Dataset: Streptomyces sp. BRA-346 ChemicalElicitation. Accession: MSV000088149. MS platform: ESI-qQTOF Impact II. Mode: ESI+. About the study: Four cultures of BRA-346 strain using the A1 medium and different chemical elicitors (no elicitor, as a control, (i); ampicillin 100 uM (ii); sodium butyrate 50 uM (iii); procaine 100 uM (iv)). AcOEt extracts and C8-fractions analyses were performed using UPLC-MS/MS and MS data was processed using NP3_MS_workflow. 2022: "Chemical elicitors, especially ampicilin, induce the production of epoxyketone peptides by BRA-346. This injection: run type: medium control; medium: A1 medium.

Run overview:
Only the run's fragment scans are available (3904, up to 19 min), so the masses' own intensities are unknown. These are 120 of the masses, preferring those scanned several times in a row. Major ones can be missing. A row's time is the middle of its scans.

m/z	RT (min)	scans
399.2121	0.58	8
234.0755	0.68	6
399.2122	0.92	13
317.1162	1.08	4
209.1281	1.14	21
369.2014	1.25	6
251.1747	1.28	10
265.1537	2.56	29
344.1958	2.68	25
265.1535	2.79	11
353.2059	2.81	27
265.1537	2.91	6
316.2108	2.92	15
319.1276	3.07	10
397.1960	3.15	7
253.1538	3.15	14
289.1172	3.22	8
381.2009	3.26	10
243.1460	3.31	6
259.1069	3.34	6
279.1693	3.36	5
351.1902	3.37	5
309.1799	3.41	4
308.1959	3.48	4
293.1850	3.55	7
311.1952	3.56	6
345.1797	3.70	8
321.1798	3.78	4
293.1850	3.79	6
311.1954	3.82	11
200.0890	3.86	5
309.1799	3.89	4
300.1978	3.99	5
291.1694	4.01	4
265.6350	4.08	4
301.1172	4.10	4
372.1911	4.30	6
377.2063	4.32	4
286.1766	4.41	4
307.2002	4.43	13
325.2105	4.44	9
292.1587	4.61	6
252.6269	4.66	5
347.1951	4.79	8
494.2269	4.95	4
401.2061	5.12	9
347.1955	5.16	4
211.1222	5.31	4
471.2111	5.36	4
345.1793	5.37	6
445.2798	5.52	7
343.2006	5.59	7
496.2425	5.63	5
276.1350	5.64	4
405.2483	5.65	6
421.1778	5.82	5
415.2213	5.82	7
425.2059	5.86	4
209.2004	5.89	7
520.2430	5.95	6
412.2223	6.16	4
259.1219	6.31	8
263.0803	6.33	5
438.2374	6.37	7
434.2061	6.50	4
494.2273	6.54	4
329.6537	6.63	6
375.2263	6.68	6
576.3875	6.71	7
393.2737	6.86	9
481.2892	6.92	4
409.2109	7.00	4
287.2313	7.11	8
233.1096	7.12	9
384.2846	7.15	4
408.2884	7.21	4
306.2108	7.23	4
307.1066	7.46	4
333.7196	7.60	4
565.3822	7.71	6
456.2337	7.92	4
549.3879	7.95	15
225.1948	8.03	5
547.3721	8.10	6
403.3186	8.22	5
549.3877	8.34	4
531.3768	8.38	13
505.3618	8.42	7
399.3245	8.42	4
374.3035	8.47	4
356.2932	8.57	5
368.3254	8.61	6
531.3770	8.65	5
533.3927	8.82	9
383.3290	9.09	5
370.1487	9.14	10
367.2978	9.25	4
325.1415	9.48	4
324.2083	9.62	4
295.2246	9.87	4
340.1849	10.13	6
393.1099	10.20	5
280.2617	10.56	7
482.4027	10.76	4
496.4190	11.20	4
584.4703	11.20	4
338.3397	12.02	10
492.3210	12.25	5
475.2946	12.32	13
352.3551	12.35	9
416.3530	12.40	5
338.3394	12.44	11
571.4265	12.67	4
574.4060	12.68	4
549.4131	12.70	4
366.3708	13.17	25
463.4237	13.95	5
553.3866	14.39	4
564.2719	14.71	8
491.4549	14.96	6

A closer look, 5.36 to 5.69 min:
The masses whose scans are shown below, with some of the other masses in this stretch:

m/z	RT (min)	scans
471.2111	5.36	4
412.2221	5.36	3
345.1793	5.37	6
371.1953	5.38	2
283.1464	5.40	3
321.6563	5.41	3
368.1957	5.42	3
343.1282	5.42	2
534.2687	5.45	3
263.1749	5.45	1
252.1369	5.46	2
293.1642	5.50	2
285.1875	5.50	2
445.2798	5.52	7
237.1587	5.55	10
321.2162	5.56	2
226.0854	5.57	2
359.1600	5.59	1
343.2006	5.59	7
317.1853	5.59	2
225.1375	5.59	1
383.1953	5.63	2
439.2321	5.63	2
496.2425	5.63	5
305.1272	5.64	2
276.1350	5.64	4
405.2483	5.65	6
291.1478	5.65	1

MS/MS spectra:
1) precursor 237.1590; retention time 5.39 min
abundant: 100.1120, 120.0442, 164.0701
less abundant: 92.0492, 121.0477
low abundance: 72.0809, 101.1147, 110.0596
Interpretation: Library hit: Procaine; C13H20N2O2; [M+H]+; CCN(CC)CCOC(=O)c1ccc(N)cc1. Stereochemistry is not determined.
Annotated peaks:
  72.0809 C4H10N+
  92.0492 C6H6N+
  100.1120 C6H14N+
  164.0701 C9H10NO2+ loss of C4H11N

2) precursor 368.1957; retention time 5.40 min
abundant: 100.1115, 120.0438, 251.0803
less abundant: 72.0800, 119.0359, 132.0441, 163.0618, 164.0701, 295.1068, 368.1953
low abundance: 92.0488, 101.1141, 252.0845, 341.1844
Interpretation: Ion formula C21H26N3O3+; adduct and structure open. Likely class: Benzene and substituted derivatives.
Annotated peaks:
  72.0800 C4H10N+
  100.1115 C6H14N+
  132.0441 C8H6NO+
  164.0701 C9H10NO2+
  251.0803 C15H11N2O2+
  295.1068 C17H15N2O3+ loss of C4H11N
  341.1844 C20H25N2O3+ loss of HCN
  368.1953 precursor

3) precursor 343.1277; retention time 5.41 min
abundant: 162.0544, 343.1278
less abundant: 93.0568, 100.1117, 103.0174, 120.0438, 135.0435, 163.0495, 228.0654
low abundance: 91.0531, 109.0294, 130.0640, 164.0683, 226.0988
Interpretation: Fragments with one fitting formula: 130.0640 C9H8N+, 100.1117 C6H14N+. Ranked ion formulas (unconfirmed): C18H19N2O5+, score 0.44. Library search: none.

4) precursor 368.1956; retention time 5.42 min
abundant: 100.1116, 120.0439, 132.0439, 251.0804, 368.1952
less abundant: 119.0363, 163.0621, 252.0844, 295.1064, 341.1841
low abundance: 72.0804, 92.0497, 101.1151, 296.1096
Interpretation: Ion formula C21H26N3O3+; adduct and structure open.
Annotated peaks:
  92.0497 C6H6N+
  100.1116 C6H14N+
  132.0439 C8H6NO+
  251.0804 C15H11N2O2+
  295.1064 C17H15N2O3+ loss of C4H11N
  341.1841 C20H25N2O3+ loss of HCN
  368.1952 precursor

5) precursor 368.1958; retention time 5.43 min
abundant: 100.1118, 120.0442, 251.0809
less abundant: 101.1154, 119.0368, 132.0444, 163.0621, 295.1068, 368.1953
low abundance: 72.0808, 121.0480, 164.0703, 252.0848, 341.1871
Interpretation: Ion formula C21H26N3O3+; adduct and structure open. Likely class: Benzene and substituted derivatives.
Annotated peaks:
  72.0808 C4H10N+
  100.1118 C6H14N+
  132.0444 C8H6NO+
  164.0703 C9H10NO2+
  251.0809 C15H11N2O2+
  295.1068 C17H15N2O3+ loss of C4H11N
  368.1953 precursor

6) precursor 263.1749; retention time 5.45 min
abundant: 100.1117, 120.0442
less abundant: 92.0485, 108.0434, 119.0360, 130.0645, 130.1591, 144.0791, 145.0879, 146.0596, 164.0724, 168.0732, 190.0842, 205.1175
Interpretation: Ion formula C15H23N2O2+; adduct and structure open.
Annotated peaks:
  92.0485 C6H6N+
  100.1117 C6H14N+
  108.0434 C6H6NO+
  130.0645 C9H8N+
  144.0791 C10H10N+
  146.0596 C9H8NO+
  190.0842 C11H12NO2+ loss of C4H11N

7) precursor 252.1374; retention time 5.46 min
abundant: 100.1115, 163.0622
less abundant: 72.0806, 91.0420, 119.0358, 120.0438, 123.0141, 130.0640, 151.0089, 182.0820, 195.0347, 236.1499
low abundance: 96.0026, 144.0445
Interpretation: Fragments with one fitting formula: 130.0640 C9H8N+, 100.1115 C6H14N+, 72.0806 C4H10N+. No formula scored well. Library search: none.

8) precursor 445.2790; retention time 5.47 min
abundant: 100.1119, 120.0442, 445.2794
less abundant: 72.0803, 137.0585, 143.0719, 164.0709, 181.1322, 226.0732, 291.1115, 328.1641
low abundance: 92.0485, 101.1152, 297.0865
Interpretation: Fragments with one fitting formula: 100.1119 C6H14N+, 72.0803 C4H10N+. No formula scored well. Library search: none.

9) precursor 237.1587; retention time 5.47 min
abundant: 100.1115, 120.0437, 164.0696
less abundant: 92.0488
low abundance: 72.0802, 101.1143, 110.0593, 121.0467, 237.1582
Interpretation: Neutral formula C13H20N2O2 ([M+H]+); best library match Procaine, SMILES CCN(CC)CCOC(=O)c1ccc(N)cc1. Stereochemistry is not determined.
Annotated peaks:
  72.0802 C4H10N+
  92.0488 C6H6N+
  100.1115 C6H14N+
  164.0696 C9H10NO2+ loss of C4H11N
  237.1582 precursor

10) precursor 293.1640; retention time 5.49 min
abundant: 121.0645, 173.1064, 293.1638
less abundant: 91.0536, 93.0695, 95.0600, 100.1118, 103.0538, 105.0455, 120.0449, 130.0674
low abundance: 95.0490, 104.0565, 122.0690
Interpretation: Ion formula C19H21N2O+; adduct and structure open.
Annotated peaks:
  91.0536 C7H7+
  93.0695 C7H9+
  95.0490 C6H7O+
  95.0600 C5H7N2+
  100.1118 C6H14N+
  103.0538 C8H7+
  121.0645 C8H9O+
  173.1064 C11H13N2+
  293.1638 precursor

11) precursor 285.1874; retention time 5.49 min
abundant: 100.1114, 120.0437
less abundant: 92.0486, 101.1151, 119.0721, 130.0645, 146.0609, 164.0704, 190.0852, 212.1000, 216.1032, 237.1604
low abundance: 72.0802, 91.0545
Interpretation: Fragments with one fitting formula: 100.1114 C6H14N+. No formula scored well. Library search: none.

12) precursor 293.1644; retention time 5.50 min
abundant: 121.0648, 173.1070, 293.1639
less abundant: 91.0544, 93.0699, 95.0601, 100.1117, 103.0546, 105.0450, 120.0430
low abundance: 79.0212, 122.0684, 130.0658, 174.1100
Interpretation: Ion formula C19H21N2O+; adduct and structure open.
Annotated peaks:
  91.0544 C7H7+
  93.0699 C7H9+
  95.0601 C5H7N2+
  100.1117 C6H14N+
  103.0546 C8H7+
  105.0450 C6H5N2+
  121.0648 C8H9O+
  173.1070 C11H13N2+
  293.1639 precursor

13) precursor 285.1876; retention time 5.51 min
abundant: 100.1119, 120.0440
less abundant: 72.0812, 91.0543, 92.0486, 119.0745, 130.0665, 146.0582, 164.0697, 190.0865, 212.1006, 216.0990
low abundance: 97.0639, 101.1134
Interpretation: Fragments with one fitting formula: 100.1119 C6H14N+, 72.0812 C4H10N+. No formula scored well. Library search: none.

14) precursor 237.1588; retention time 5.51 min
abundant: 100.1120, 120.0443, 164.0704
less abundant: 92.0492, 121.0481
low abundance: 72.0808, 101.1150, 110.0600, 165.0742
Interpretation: [M+H]+ of Procaine (C13H20N2O2); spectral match. CCN(CC)CCOC(=O)c1ccc(N)cc1.
Annotated peaks:
  72.0808 C4H10N+
  92.0492 C6H6N+
  100.1120 C6H14N+
  164.0704 C9H10NO2+ loss of C4H11N

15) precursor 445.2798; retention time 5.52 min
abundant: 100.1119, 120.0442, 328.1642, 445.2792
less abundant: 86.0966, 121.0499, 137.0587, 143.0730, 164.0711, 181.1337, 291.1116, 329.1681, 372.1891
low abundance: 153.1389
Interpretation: Fragments with one fitting formula: 100.1119 C6H14N+, 86.0966 C5H12N+. Ranked ion formulas (unconfirmed): C22H42N2O5P+, score 0.28. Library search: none.

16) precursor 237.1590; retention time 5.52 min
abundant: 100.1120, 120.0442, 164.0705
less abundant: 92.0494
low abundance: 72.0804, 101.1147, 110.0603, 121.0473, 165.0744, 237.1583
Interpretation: [M+H]+ of Procaine (C13H20N2O2); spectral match. CCN(CC)CCOC(=O)c1ccc(N)cc1.
Annotated peaks:
  72.0804 C4H10N+
  92.0494 C6H6N+
  100.1120 C6H14N+
  164.0705 C9H10NO2+ loss of C4H11N
  237.1583 precursor

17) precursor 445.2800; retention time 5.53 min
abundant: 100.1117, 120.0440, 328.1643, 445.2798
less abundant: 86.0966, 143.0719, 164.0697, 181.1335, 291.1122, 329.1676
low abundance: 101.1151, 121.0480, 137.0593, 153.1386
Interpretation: Fragments with one fitting formula: 100.1117 C6H14N+, 86.0966 C5H12N+. Ranked ion formulas (unconfirmed): C22H42N2O5P+, score 0.22. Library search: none.

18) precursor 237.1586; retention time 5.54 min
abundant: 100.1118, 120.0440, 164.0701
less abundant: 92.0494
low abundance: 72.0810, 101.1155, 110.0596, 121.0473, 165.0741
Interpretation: Procaine, C13H20N2O2, [M+H]+, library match (level 2). SMILES C(=O)(OCCN(CC)CC)c1ccc(N)cc1.
Annotated peaks:
  72.0810 C4H10N+
  92.0494 C6H6N+
  100.1118 C6H14N+
  164.0701 C9H10NO2+ loss of C4H11N

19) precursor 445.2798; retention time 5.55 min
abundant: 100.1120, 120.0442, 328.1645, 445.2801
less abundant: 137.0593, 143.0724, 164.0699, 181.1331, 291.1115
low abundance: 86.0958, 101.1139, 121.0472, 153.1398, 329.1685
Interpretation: Fragments with one fitting formula: 100.1120 C6H14N+. Ranked ion formulas (unconfirmed): C22H42N2O5P+, score 0.26. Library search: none.

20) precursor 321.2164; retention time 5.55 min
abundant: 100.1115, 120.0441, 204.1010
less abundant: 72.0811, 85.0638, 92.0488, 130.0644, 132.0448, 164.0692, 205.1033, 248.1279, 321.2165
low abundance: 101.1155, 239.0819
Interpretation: C18H29N2O3+; most likely C18H28N2O3 as [M+H]+. No structure assigned. Likely class: Benzene and substituted derivatives.
Annotated peaks:
  72.0811 C4H10N+
  85.0638 C5H9O+
  92.0488 C6H6N+
  100.1115 C6H14N+
  130.0644 C9H8N+
  132.0448 C8H6NO+
  164.0692 C9H10NO2+
  204.1010 C12H14NO2+
  248.1279 C14H18NO3+ loss of C4H11N
  321.2165 precursor
Possible structures for C18H28N2O3 [M+H]+ (probability):
  CCN(CC)CCOC(=O)c1ccc(NC2CCOCC2)cc1 (in silico) 0.18
  none of these 0.82

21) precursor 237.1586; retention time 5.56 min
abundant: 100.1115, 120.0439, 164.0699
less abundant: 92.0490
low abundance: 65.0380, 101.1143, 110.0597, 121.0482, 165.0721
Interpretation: Neutral formula C13H20N2O2 ([M+H]+); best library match Procaine, SMILES CCN(CC)CCOC(=O)c1ccc(N)cc1.
Annotated peaks:
  92.0490 C6H6N+
  100.1115 C6H14N+
  164.0699 C9H10NO2+ loss of C4H11N

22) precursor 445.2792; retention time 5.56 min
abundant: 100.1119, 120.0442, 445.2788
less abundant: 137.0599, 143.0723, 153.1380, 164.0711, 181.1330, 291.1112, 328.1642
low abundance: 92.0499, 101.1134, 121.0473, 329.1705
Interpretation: Fragments with one fitting formula: 153.1380 C9H17N2+, 100.1119 C6H14N+. Ranked ion formulas (unconfirmed): C22H42N2O5P+, score 0.23. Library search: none.

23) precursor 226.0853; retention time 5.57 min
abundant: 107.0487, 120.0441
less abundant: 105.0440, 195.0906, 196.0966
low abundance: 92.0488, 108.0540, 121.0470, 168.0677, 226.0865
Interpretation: C14H12NO2+; most likely C14H11NO2 as [M+H]+. No structure assigned.
Annotated peaks:
  92.0488 C6H6N+
  107.0487 C7H7O+
  226.0865 precursor
Possible structures for C14H11NO2 [M+H]+ (probability):
  4-[(4-hydroxyphenyl)methoxy]benzonitrile, N#Cc1ccc(OCc2ccc(O)cc2)cc1 0.12
  3-phenyl-3,4-dihydro-2H-1,3-benzoxazin-2-one, O=C1Oc2ccccc2CN1c1ccccc1 0.08
  none of these 0.80

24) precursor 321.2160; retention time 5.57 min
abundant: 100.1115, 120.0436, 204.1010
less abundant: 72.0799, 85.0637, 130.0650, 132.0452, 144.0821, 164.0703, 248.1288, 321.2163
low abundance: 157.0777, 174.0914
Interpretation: C18H29N2O3+; most likely C18H28N2O3 as [M+H]+. No structure assigned. Likely class: Benzene and substituted derivatives.
Annotated peaks:
  72.0799 C4H10N+
  85.0637 C5H9O+
  100.1115 C6H14N+
  130.0650 C9H8N+
  164.0703 C9H10NO2+
  204.1010 C12H14NO2+
  321.2163 precursor
Possible structures for C18H28N2O3 [M+H]+ (probability):
  CCN(CC)CCOC(=O)c1ccc(NC2CCOCC2)cc1 (in silico) 0.18
  none of these 0.82

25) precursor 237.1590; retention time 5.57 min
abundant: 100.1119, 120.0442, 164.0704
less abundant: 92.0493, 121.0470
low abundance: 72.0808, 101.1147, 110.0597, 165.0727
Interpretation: [M+H]+ of Procaine (C13H20N2O2); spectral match. CCN(CC)CCOC(=O)c1ccc(N)cc1.
Annotated peaks:
  72.0808 C4H10N+
  92.0493 C6H6N+
  100.1119 C6H14N+
  164.0704 C9H10NO2+ loss of C4H11N

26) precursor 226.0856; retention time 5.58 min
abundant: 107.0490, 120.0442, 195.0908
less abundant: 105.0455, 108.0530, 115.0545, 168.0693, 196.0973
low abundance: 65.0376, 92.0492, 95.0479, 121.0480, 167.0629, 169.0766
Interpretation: C14H12NO2+; most likely C14H11NO2 as [M+H]+. No structure assigned.
Annotated peaks:
  92.0492 C6H6N+
  107.0490 C7H7O+
  115.0545 C9H7+
Possible structures for C14H11NO2 [M+H]+ (probability):
  4-[(4-hydroxyphenyl)methoxy]benzonitrile, N#Cc1ccc(OCc2ccc(O)cc2)cc1 0.12
  3-phenyl-3,4-dihydro-2H-1,3-benzoxazin-2-one, O=C1Oc2ccccc2CN1c1ccccc1 0.08
  none of these 0.80

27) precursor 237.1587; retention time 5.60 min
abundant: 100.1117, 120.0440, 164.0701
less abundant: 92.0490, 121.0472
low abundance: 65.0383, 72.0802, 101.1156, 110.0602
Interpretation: [M+H]+ of Procaine (C13H20N2O2); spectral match. CCN(CC)CCOC(=O)c1ccc(N)cc1.
Annotated peaks:
  72.0802 C4H10N+
  92.0490 C6H6N+
  100.1117 C6H14N+
  164.0701 C9H10NO2+ loss of C4H11N

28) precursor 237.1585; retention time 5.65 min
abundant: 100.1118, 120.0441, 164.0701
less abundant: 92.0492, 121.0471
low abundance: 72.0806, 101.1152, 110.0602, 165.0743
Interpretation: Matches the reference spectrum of Procaine. Formula C13H20N2O2, ion [M+H]+, structure CCN(CC)CCOC(=O)c1ccc(N)cc1. Regioisomers cannot be ruled out by MS2.
Annotated peaks:
  72.0806 C4H10N+
  92.0492 C6H6N+
  100.1118 C6H14N+
  164.0701 C9H10NO2+ loss of C4H11N

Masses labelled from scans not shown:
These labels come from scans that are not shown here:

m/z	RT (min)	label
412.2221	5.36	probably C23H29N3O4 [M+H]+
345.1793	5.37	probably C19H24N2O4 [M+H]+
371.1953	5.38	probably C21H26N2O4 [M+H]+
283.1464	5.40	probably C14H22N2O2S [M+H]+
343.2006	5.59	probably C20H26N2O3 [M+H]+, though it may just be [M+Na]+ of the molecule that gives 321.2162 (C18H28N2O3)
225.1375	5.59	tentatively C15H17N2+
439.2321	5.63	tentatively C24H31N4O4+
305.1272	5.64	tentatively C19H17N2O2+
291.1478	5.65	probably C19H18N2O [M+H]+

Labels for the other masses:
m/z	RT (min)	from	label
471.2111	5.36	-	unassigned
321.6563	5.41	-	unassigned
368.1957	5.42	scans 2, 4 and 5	C21H26N3O3+
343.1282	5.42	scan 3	unassigned
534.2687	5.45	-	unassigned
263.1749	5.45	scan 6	C15H23N2O2+
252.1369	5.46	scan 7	unassigned
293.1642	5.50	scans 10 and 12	C19H21N2O+
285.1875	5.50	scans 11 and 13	unassigned
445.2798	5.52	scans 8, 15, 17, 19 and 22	unassigned
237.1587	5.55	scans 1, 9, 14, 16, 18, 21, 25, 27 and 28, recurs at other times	putatively Procaine, C13H20N2O2 [M+H]+ (perhaps background, or a peak's tail)
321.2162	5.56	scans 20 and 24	probably C18H28N2O3 [M+H]+
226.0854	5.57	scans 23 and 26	probably C14H11NO2 [M+H]+
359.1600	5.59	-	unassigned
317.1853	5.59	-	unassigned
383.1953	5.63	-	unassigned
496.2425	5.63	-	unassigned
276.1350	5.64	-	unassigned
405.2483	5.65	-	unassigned